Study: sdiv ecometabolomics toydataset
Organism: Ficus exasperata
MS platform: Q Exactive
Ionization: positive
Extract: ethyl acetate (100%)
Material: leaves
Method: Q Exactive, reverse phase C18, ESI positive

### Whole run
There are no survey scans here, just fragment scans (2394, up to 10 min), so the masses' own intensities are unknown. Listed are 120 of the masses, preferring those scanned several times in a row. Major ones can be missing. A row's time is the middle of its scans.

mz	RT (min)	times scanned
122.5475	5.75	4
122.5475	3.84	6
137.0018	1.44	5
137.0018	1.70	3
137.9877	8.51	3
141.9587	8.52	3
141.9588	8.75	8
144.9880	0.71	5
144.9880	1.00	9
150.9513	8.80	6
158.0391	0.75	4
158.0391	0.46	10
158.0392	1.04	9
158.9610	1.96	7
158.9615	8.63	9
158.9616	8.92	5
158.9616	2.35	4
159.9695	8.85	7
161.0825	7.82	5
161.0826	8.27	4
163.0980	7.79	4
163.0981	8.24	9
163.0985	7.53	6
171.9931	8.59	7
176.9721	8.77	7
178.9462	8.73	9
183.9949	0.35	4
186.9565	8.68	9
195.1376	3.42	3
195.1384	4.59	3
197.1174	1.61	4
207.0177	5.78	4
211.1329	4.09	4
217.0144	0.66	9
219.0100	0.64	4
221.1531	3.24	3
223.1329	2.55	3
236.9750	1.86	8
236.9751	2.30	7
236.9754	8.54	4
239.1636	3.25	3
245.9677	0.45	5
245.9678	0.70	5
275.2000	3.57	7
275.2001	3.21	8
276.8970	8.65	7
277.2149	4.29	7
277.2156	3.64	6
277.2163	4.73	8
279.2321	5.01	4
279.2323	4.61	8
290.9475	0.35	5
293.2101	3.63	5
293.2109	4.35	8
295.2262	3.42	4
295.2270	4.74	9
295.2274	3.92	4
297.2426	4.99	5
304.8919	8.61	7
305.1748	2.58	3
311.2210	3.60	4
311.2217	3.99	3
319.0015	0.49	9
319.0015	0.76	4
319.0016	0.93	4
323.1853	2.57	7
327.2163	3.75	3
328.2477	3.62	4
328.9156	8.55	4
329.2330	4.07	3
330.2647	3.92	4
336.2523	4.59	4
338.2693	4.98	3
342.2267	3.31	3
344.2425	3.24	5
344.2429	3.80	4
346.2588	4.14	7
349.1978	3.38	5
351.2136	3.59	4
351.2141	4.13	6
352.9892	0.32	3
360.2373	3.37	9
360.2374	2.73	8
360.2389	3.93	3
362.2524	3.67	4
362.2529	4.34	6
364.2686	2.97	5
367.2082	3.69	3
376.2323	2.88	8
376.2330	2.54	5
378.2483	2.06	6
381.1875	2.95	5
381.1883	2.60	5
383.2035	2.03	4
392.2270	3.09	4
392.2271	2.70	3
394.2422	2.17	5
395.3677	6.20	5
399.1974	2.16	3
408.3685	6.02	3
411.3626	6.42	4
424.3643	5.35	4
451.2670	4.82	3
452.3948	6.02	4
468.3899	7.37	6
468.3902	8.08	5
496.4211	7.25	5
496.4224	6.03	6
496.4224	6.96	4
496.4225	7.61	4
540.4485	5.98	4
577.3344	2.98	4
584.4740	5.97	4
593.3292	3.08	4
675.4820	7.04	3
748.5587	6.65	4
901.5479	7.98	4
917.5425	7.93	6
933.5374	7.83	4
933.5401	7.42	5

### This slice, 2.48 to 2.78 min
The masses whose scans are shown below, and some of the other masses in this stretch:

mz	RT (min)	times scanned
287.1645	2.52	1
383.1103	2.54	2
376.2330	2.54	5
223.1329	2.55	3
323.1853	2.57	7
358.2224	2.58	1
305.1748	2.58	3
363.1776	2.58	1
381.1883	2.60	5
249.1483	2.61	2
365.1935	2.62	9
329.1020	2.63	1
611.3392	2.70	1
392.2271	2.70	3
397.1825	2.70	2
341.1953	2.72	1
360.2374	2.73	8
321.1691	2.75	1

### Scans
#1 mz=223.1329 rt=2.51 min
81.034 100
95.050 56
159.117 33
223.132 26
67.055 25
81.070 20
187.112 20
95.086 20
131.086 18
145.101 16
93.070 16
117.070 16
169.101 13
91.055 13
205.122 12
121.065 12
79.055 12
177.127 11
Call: Ion formula C13H19O3+; adduct and structure open. Confidence 1.00.
Annotated peaks: m/z 223.132 C13H19O3+ (precursor); m/z 205.122 C13H17O2+ (loss of H2O); m/z 187.112 C13H15O+ (loss of 2 H2O); m/z 177.127 C12H17O+ (loss of CH2O2); m/z 169.101 C13H13+ (loss of 3 H2O); m/z 159.117 C12H15+ (loss of CH2O2 + H2O); m/z 145.101 C11H13+ (loss of C2H6O3); m/z 131.086 C10H11+ (loss of C3H8O3); m/z 121.065 C8H9O+; m/z 117.070 C9H9+; m/z 95.086 C7H11+; m/z 95.050 C6H7O+; m/z 93.070 C7H9+; m/z 91.055 C7H7+; m/z 81.070 C6H9+; m/z 81.034 C5H5O+; m/z 79.055 C6H7+; m/z 67.055 C5H7+

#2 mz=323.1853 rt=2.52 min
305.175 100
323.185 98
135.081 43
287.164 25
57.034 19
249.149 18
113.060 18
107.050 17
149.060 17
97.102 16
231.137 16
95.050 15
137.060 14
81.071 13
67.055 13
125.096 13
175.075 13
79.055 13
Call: Likely formula C18H26O5 ([M+H]+, ion C18H27O5+). Confidence 0.72.
Annotated peaks: m/z 323.185 C18H27O5+ (precursor); m/z 305.175 C18H25O4+ (loss of H2O); m/z 287.164 C18H23O3+ (loss of 2 H2O); m/z 249.149 C15H21O3+ (loss of C3H6O2); m/z 231.137 C15H19O2+ (loss of C3H8O3); m/z 175.075 C11H11O2+; m/z 149.060 C9H9O2+; m/z 137.060 C8H9O2+; m/z 135.081 C9H11O+; m/z 125.096 C8H13O+; m/z 113.060 C6H9O2+; m/z 107.050 C7H7O+; m/z 97.102 C7H13+; m/z 95.050 C6H7O+; m/z 81.071 C6H9+; m/z 79.055 C6H7+; m/z 67.055 C5H7+; m/z 57.034 C3H5O+

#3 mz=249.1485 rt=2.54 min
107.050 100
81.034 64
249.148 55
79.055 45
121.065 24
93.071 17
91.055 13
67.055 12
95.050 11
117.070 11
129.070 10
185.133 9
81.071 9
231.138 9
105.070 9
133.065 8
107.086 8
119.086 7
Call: Ion formula C15H21O3+; adduct and structure open. Confidence 1.00.
Annotated peaks: m/z 249.148 C15H21O3+ (precursor); m/z 231.138 C15H19O2+ (loss of H2O); m/z 185.133 C14H17+ (loss of CH2O2 + H2O); m/z 133.065 C9H9O+; m/z 129.070 C10H9+; m/z 121.065 C8H9O+; m/z 119.086 C9H11+; m/z 117.070 C9H9+; m/z 107.086 C8H11+; m/z 107.050 C7H7O+; m/z 105.070 C8H9+; m/z 95.050 C6H7O+; m/z 93.071 C7H9+; m/z 91.055 C7H7+; m/z 81.071 C6H9+; m/z 81.034 C5H5O+; m/z 79.055 C6H7+; m/z 67.055 C5H7+

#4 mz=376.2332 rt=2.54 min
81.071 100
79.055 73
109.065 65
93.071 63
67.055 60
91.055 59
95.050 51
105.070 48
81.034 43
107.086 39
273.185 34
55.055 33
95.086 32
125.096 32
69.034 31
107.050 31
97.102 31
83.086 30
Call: Likely formula C18H30O7 ([M+NH4]+, ion C18H34NO7+). Confidence 0.95.
Annotated peaks: m/z 125.096 C8H13O+; m/z 109.065 C7H9O+; m/z 107.086 C8H11+; m/z 107.050 C7H7O+; m/z 105.070 C8H9+; m/z 97.102 C7H13+; m/z 95.086 C7H11+; m/z 95.050 C6H7O+; m/z 93.071 C7H9+; m/z 91.055 C7H7+; m/z 83.086 C6H11+; m/z 81.071 C6H9+; m/z 81.034 C5H5O+; m/z 79.055 C6H7+; m/z 69.034 C4H5O+; m/z 67.055 C5H7+; m/z 55.055 C4H7+

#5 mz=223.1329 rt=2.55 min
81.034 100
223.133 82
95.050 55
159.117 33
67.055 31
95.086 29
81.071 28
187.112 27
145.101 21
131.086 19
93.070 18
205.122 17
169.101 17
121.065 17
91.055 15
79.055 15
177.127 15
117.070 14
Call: Ion formula C13H19O3+; adduct and structure open. Confidence 1.00.
Annotated peaks: m/z 223.133 C13H19O3+ (precursor); m/z 205.122 C13H17O2+ (loss of H2O); m/z 187.112 C13H15O+ (loss of 2 H2O); m/z 177.127 C12H17O+ (loss of CH2O2); m/z 169.101 C13H13+ (loss of 3 H2O); m/z 159.117 C12H15+ (loss of CH2O2 + H2O); m/z 145.101 C11H13+ (loss of C2H6O3); m/z 131.086 C10H11+ (loss of C3H8O3); m/z 121.065 C8H9O+; m/z 117.070 C9H9+; m/z 95.086 C7H11+; m/z 95.050 C6H7O+; m/z 93.070 C7H9+; m/z 91.055 C7H7+; m/z 81.071 C6H9+; m/z 81.034 C5H5O+; m/z 79.055 C6H7+; m/z 67.055 C5H7+

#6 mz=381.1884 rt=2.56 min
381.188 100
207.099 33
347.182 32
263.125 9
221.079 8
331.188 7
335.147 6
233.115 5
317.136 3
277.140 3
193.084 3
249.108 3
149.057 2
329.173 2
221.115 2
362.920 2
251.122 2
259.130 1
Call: Appears at about the same time as scan 4, and together they fit one molecule, C18H30O7, as [M+NH4]+ there and [M+Na]+ here. That would make the ion C18H30NaO7+.
Annotated peaks: m/z 381.188 C18H30NaO7+ (precursor); m/z 335.147 C16H24NaO6+ (loss of C2H6O); m/z 277.140 C14H22NaO4+; m/z 263.125 C13H20NaO4+; m/z 259.130 C14H20NaO3+; m/z 249.108 C12H18NaO4+; m/z 233.115 C12H18NaO3+; m/z 221.115 C11H18NaO3+; m/z 221.079 C10H14NaO4+; m/z 207.099 C10H16NaO3+; m/z 193.084 C9H14NaO3+; m/z 149.057 C7H10NaO2+

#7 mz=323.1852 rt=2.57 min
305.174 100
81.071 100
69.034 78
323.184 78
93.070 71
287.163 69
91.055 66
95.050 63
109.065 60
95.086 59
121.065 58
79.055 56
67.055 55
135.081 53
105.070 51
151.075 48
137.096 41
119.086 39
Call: Appears at about the same time as scan 4, and together they fit one molecule, C18H30O7, as [M+NH4]+ there and [M+H-2H2O]+ here. The ion is then C18H27O5+.
Annotated peaks: m/z 323.184 C18H27O5+ (precursor); m/z 305.174 C18H25O4+ (loss of H2O); m/z 287.163 C18H23O3+ (loss of 2 H2O); m/z 151.075 C9H11O2+; m/z 137.096 C9H13O+; m/z 135.081 C9H11O+; m/z 121.065 C8H9O+; m/z 119.086 C9H11+; m/z 109.065 C7H9O+; m/z 105.070 C8H9+; m/z 95.086 C7H11+; m/z 95.050 C6H7O+; m/z 93.070 C7H9+; m/z 91.055 C7H7+; m/z 81.071 C6H9+; m/z 79.055 C6H7+; m/z 69.034 C4H5O+; m/z 67.055 C5H7+

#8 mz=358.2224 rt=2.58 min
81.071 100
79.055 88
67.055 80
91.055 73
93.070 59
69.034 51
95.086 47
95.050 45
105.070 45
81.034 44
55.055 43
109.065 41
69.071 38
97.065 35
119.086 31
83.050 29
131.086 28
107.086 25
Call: Ion formula probably C18H32NO6+. Confidence 0.83.
Annotated peaks: m/z 131.086 C10H11+; m/z 119.086 C9H11+; m/z 109.065 C7H9O+; m/z 107.086 C8H11+; m/z 105.070 C8H9+; m/z 97.065 C6H9O+; m/z 95.086 C7H11+; m/z 95.050 C6H7O+; m/z 93.070 C7H9+; m/z 91.055 C7H7+; m/z 83.050 C5H7O+; m/z 81.071 C6H9+; m/z 81.034 C5H5O+; m/z 79.055 C6H7+; m/z 69.071 C5H9+; m/z 69.034 C4H5O+; m/z 67.055 C5H7+; m/z 55.055 C4H7+

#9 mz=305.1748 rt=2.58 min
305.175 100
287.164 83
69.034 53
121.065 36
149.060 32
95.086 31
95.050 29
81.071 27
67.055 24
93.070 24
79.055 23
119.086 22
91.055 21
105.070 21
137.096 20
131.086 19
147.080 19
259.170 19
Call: Elutes with scan 2, and the two masses fit one molecule, C18H26O5, as [M+H]+ there and [M+H-H2O]+ here. That would make the ion C18H25O4+.
Annotated peaks: m/z 305.175 C18H25O4+ (precursor); m/z 287.164 C18H23O3+ (loss of H2O); m/z 259.170 C17H23O2+ (loss of CH2O2); m/z 149.060 C9H9O2+; m/z 147.080 C10H11O+; m/z 137.096 C9H13O+; m/z 131.086 C10H11+; m/z 121.065 C8H9O+; m/z 119.086 C9H11+; m/z 105.070 C8H9+; m/z 95.086 C7H11+; m/z 95.050 C6H7O+; m/z 93.070 C7H9+; m/z 91.055 C7H7+; m/z 81.071 C6H9+; m/z 79.055 C6H7+; m/z 69.034 C4H5O+; m/z 67.055 C5H7+

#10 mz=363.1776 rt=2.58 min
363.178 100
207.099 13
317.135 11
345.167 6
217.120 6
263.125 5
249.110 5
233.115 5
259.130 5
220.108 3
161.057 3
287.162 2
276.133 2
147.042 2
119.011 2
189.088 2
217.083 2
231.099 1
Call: Ion formula probably C20H27O6+. This scan alone may not settle the call.

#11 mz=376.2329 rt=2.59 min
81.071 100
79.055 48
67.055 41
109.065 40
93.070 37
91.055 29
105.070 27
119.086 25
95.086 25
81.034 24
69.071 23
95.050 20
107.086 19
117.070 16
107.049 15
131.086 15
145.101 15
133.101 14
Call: Likely formula C18H30O7 ([M+NH4]+, ion C18H34NO7+). Confidence 0.95.
Annotated peaks: m/z 145.101 C11H13+; m/z 133.101 C10H13+; m/z 131.086 C10H11+; m/z 119.086 C9H11+; m/z 117.070 C9H9+; m/z 109.065 C7H9O+; m/z 107.086 C8H11+; m/z 107.049 C7H7O+; m/z 105.070 C8H9+; m/z 95.086 C7H11+; m/z 95.050 C6H7O+; m/z 93.070 C7H9+; m/z 91.055 C7H7+; m/z 81.071 C6H9+; m/z 81.034 C5H5O+; m/z 79.055 C6H7+; m/z 69.071 C5H9+; m/z 67.055 C5H7+

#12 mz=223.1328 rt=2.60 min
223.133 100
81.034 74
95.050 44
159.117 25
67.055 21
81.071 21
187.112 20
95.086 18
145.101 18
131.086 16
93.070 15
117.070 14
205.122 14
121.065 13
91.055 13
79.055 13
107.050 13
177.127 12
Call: Ion formula C13H19O3+; adduct and structure open. Confidence 1.00.
Annotated peaks: m/z 223.133 C13H19O3+ (precursor); m/z 205.122 C13H17O2+ (loss of H2O); m/z 187.112 C13H15O+ (loss of 2 H2O); m/z 177.127 C12H17O+ (loss of CH2O2); m/z 159.117 C12H15+ (loss of CH2O2 + H2O); m/z 145.101 C11H13+ (loss of C2H6O3); m/z 131.086 C10H11+ (loss of C3H8O3); m/z 121.065 C8H9O+; m/z 117.070 C9H9+; m/z 107.050 C7H7O+; m/z 95.086 C7H11+; m/z 95.050 C6H7O+; m/z 93.070 C7H9+; m/z 91.055 C7H7+; m/z 81.071 C6H9+; m/z 81.034 C5H5O+; m/z 79.055 C6H7+; m/z 67.055 C5H7+

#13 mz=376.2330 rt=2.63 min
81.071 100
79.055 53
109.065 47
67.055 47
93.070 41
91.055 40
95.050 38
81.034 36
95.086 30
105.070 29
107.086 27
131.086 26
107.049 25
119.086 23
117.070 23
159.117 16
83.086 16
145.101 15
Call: Likely formula C18H30O7 ([M+NH4]+, ion C18H34NO7+). Confidence 0.94.
Annotated peaks: m/z 159.117 C12H15+; m/z 145.101 C11H13+; m/z 131.086 C10H11+; m/z 119.086 C9H11+; m/z 117.070 C9H9+; m/z 109.065 C7H9O+; m/z 107.086 C8H11+; m/z 107.049 C7H7O+; m/z 105.070 C8H9+; m/z 95.086 C7H11+; m/z 95.050 C6H7O+; m/z 93.070 C7H9+; m/z 91.055 C7H7+; m/z 83.086 C6H11+; m/z 81.071 C6H9+; m/z 81.034 C5H5O+; m/z 79.055 C6H7+; m/z 67.055 C5H7+

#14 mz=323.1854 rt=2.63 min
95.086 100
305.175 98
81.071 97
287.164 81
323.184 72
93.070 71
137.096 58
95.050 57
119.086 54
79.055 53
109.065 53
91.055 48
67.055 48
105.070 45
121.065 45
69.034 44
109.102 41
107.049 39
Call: Comes out with scan 4, and together they fit one molecule, C18H30O7, as [M+NH4]+ there and [M+H-2H2O]+ here. The ion is then C18H27O5+.
Annotated peaks: m/z 323.184 C18H27O5+ (precursor); m/z 305.175 C18H25O4+ (loss of H2O); m/z 287.164 C18H23O3+ (loss of 2 H2O); m/z 137.096 C9H13O+; m/z 121.065 C8H9O+; m/z 119.086 C9H11+; m/z 109.102 C8H13+; m/z 109.065 C7H9O+; m/z 107.049 C7H7O+; m/z 105.070 C8H9+; m/z 95.086 C7H11+; m/z 95.050 C6H7O+; m/z 93.070 C7H9+; m/z 91.055 C7H7+; m/z 81.071 C6H9+; m/z 79.055 C6H7+; m/z 69.034 C4H5O+; m/z 67.055 C5H7+

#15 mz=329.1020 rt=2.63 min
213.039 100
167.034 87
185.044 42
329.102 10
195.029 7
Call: Ranked ion formulas (unconfirmed): C18H17O6+, score 0.74. Top candidate: [M+H]+ of C18H16O6. If C18H17O6+: assigned product ions: 213.039 C9H9O6+, 195.029 C9H7O5+, 185.044 C8H9O5+, 167.034 C8H7O4+.

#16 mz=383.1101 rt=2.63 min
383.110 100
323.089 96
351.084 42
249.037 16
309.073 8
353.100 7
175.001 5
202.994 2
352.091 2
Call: Ranked ion formulas (unconfirmed): C19H20NaO7+, score 0.46; C17H23N2O4S2+, score 0.15; C16H19N2O9+, score 0.14. Neutral losses: CH4O to 351.084, C2H4O2 to 323.089.

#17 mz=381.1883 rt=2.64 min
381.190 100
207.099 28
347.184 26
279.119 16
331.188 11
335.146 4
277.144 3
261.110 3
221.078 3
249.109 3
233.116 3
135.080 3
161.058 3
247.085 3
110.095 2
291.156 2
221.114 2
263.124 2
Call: Elutes with scan 4, and together they fit one molecule, C18H30O7, as [M+NH4]+ there and [M+Na]+ here. That would make the ion C18H30NaO7+.
Annotated peaks: m/z 381.190 C18H30NaO7+ (precursor); m/z 335.146 C16H24NaO6+ (loss of C2H6O); m/z 291.156 C15H24NaO4+ (loss of C3H6O3); m/z 279.119 C13H20NaO5+; m/z 263.124 C13H20NaO4+; m/z 261.110 C13H18NaO4+; m/z 249.109 C12H18NaO4+; m/z 233.116 C12H18NaO3+; m/z 221.114 C11H18NaO3+; m/z 221.078 C10H14NaO4+; m/z 207.099 C10H16NaO3+; m/z 161.058 C8H10NaO2+

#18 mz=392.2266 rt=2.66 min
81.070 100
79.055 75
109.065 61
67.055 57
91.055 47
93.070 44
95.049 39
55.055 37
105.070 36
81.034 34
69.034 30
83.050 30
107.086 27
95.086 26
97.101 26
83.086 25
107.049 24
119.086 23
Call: Likely formula C18H30O8 ([M+NH4]+, ion C18H34NO8+). Confidence 0.95.
Annotated peaks: m/z 119.086 C9H11+; m/z 109.065 C7H9O+; m/z 107.086 C8H11+; m/z 107.049 C7H7O+; m/z 105.070 C8H9+; m/z 97.101 C7H13+; m/z 95.086 C7H11+; m/z 95.049 C6H7O+; m/z 93.070 C7H9+; m/z 91.055 C7H7+; m/z 83.086 C6H11+; m/z 83.050 C5H7O+; m/z 81.070 C6H9+; m/z 81.034 C5H5O+; m/z 79.055 C6H7+; m/z 69.034 C4H5O+; m/z 67.055 C5H7+; m/z 55.055 C4H7+

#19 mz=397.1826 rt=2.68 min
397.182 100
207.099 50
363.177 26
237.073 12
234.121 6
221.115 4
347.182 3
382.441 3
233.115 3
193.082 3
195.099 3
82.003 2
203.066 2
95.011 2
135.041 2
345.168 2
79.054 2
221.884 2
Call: Elutes with scan 18, and together they fit one molecule, C18H30O8, as [M+NH4]+ there and [M+Na]+ here. So this ion is probably C18H30NaO8+.
Annotated peaks: m/z 397.182 C18H30NaO8+ (precursor); m/z 237.073 C10H14NaO5+; m/z 233.115 C12H18NaO3+; m/z 221.115 C11H18NaO3+; m/z 207.099 C10H16NaO3+; m/z 195.099 C9H16NaO3+; m/z 193.082 C9H14NaO3+

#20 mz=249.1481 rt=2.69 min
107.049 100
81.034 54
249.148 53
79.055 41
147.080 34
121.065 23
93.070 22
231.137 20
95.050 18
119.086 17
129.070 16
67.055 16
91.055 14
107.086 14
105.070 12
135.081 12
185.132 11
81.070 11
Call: Ion formula C15H21O3+; adduct and structure open. Confidence 1.00.
Annotated peaks: m/z 249.148 C15H21O3+ (precursor); m/z 231.137 C15H19O2+ (loss of H2O); m/z 185.132 C14H17+ (loss of CH2O2 + H2O); m/z 147.080 C10H11O+; m/z 135.081 C9H11O+; m/z 129.070 C10H9+; m/z 121.065 C8H9O+; m/z 119.086 C9H11+; m/z 107.086 C8H11+; m/z 107.049 C7H7O+; m/z 105.070 C8H9+; m/z 95.050 C6H7O+; m/z 93.070 C7H9+; m/z 91.055 C7H7+; m/z 81.070 C6H9+; m/z 81.034 C5H5O+; m/z 79.055 C6H7+; m/z 67.055 C5H7+

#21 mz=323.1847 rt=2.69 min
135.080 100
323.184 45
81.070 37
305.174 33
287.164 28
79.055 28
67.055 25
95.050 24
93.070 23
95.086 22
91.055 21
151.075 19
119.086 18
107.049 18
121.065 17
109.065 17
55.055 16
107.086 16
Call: Elutes with scan 4, and together they fit one molecule, C18H30O7, as [M+NH4]+ there and [M+H-2H2O]+ here. The ion is then C18H27O5+.
Annotated peaks: m/z 323.184 C18H27O5+ (precursor); m/z 305.174 C18H25O4+ (loss of H2O); m/z 287.164 C18H23O3+ (loss of 2 H2O); m/z 151.075 C9H11O2+; m/z 135.080 C9H11O+; m/z 121.065 C8H9O+; m/z 119.086 C9H11+; m/z 109.065 C7H9O+; m/z 107.086 C8H11+; m/z 107.049 C7H7O+; m/z 95.086 C7H11+; m/z 95.050 C6H7O+; m/z 93.070 C7H9+; m/z 91.055 C7H7+; m/z 81.070 C6H9+; m/z 79.055 C6H7+; m/z 67.055 C5H7+; m/z 55.055 C4H7+

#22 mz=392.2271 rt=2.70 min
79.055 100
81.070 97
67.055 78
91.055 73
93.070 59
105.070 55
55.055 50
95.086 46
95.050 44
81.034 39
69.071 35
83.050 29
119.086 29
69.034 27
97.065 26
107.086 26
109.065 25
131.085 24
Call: Likely formula C18H30O8 ([M+NH4]+, ion C18H34NO8+). Confidence 0.96.
Annotated peaks: m/z 131.085 C10H11+; m/z 119.086 C9H11+; m/z 109.065 C7H9O+; m/z 107.086 C8H11+; m/z 105.070 C8H9+; m/z 97.065 C6H9O+; m/z 95.086 C7H11+; m/z 95.050 C6H7O+; m/z 93.070 C7H9+; m/z 91.055 C7H7+; m/z 83.050 C5H7O+; m/z 81.070 C6H9+; m/z 81.034 C5H5O+; m/z 79.055 C6H7+; m/z 69.071 C5H9+; m/z 69.034 C4H5O+; m/z 67.055 C5H7+; m/z 55.055 C4H7+

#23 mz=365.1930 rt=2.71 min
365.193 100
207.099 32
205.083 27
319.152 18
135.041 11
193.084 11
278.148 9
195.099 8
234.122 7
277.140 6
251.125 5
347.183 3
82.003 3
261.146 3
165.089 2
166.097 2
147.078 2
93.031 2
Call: Likely formula C18H30O6 ([M+Na]+, ion C18H30NaO6+). Confidence 0.94.
Annotated peaks: m/z 365.193 C18H30NaO6+ (precursor); m/z 347.183 C18H28NaO5+ (loss of H2O); m/z 319.152 C16H24NaO5+ (loss of C2H6O); m/z 277.140 C14H22NaO4+ (loss of C4H8O2); m/z 261.146 C14H22NaO3+; m/z 251.125 C12H20NaO4+; m/z 207.099 C10H16NaO3+; m/z 205.083 C10H14NaO3+; m/z 195.099 C9H16NaO3+; m/z 193.084 C9H14NaO3+; m/z 165.089 C8H14NaO2+; m/z 147.078 C8H12NaO+; m/z 135.041 C6H8NaO2+; m/z 93.031 C4H6NaO+

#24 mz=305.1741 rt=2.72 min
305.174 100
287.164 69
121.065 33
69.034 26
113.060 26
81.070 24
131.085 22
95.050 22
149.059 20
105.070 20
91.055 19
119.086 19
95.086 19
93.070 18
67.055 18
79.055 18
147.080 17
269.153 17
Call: This mass peaks at the same time as that of scan 2, and the two masses fit one molecule, C18H26O5, as [M+H]+ there and [M+H-H2O]+ here. The ion is then C18H25O4+.
Annotated peaks: m/z 305.174 C18H25O4+ (precursor); m/z 287.164 C18H23O3+ (loss of H2O); m/z 269.153 C18H21O2+ (loss of 2 H2O); m/z 149.059 C9H9O2+; m/z 147.080 C10H11O+; m/z 131.085 C10H11+; m/z 121.065 C8H9O+; m/z 119.086 C9H11+; m/z 105.070 C8H9+; m/z 95.086 C7H11+; m/z 95.050 C6H7O+; m/z 93.070 C7H9+; m/z 91.055 C7H7+; m/z 81.070 C6H9+; m/z 79.055 C6H7+; m/z 67.055 C5H7+

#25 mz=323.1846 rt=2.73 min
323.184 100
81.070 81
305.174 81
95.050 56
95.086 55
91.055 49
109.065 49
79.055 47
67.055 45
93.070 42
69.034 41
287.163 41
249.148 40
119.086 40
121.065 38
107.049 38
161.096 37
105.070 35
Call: Comes out with scan 4, and the two masses fit one molecule, C18H30O7, as [M+NH4]+ there and [M+H-2H2O]+ here. The ion is then C18H27O5+.
Annotated peaks: m/z 323.184 C18H27O5+ (precursor); m/z 305.174 C18H25O4+ (loss of H2O); m/z 287.163 C18H23O3+ (loss of 2 H2O); m/z 249.148 C15H21O3+ (loss of C3H6O2); m/z 161.096 C11H13O+; m/z 121.065 C8H9O+; m/z 119.086 C9H11+; m/z 109.065 C7H9O+; m/z 107.049 C7H7O+; m/z 105.070 C8H9+; m/z 95.086 C7H11+; m/z 95.050 C6H7O+; m/z 93.070 C7H9+; m/z 91.055 C7H7+; m/z 81.070 C6H9+; m/z 79.055 C6H7+; m/z 69.034 C4H5O+; m/z 67.055 C5H7+

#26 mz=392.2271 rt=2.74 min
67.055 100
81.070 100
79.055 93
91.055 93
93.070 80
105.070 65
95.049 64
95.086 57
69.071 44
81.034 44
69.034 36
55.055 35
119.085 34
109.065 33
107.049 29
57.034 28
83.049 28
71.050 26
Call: Likely formula C18H30O8 ([M+NH4]+, ion C18H34NO8+). Confidence 0.96.
Annotated peaks: m/z 119.085 C9H11+; m/z 109.065 C7H9O+; m/z 107.049 C7H7O+; m/z 105.070 C8H9+; m/z 95.086 C7H11+; m/z 95.049 C6H7O+; m/z 93.070 C7H9+; m/z 91.055 C7H7+; m/z 83.049 C5H7O+; m/z 81.070 C6H9+; m/z 81.034 C5H5O+; m/z 79.055 C6H7+; m/z 71.050 C4H7O+; m/z 69.071 C5H9+; m/z 69.034 C4H5O+; m/z 67.055 C5H7+; m/z 57.034 C3H5O+; m/z 55.055 C4H7+

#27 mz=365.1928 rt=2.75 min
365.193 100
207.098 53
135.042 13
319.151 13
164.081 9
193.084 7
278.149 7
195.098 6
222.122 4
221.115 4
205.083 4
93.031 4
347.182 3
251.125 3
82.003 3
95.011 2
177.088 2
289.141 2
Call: Likely formula C18H30O6 ([M+Na]+, ion C18H30NaO6+). Confidence 0.93.
Annotated peaks: m/z 365.193 C18H30NaO6+ (precursor); m/z 347.182 C18H28NaO5+ (loss of H2O); m/z 319.151 C16H24NaO5+ (loss of C2H6O); m/z 251.125 C12H20NaO4+; m/z 221.115 C11H18NaO3+; m/z 207.098 C10H16NaO3+; m/z 205.083 C10H14NaO3+; m/z 195.098 C9H16NaO3+; m/z 193.084 C9H14NaO3+; m/z 177.088 C9H14NaO2+; m/z 135.042 C6H8NaO2+; m/z 95.011 C3H4NaO2+; m/z 93.031 C4H6NaO+

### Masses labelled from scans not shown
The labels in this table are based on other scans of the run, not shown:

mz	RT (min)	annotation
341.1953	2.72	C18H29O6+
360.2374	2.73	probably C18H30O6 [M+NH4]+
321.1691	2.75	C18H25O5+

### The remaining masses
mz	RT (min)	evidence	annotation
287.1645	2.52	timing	probably [M+H-2H2O]+ of the molecule that gives 323.1853 (C18H26O5)
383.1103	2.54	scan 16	unknown
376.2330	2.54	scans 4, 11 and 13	probably C18H30O7 [M+NH4]+
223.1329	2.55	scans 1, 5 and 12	C13H19O3+
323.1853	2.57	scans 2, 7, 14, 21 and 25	probably C18H26O5 [M+H]+
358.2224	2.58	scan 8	tentatively C18H32NO6+
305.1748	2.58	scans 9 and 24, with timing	probably [M+H-H2O]+ of the molecule that gives 323.1853 (C18H26O5)
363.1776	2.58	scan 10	tentatively C20H27O6+
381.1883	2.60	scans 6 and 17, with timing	probably [M+Na]+ of the molecule that gives 376.2330 (C18H30O7)
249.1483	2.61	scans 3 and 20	C15H21O3+
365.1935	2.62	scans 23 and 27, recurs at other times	probably C18H30O6 [M+Na]+ (perhaps background, or a peak's tail)
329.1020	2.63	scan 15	unknown
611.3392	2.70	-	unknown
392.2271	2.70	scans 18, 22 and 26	probably C18H30O8 [M+NH4]+
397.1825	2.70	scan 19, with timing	probably [M+Na]+ of the molecule that gives 392.2271 (C18H30O8)

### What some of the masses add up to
- At 2.54 min, 2 masses probably come from one molecule, C18H30O7: 376.2330 [M+NH4]+ and 381.1883 [M+Na]+.
- At 2.57 min, 3 masses probably come from one molecule, C18H26O5: 323.1853 [M+H]+, 305.1748 [M+H-H2O]+ and 287.1645 [M+H-2H2O]+.
- At 2.70 min, 2 masses probably come from one molecule, C18H30O8: 392.2271 [M+NH4]+ and 397.1825 [M+Na]+.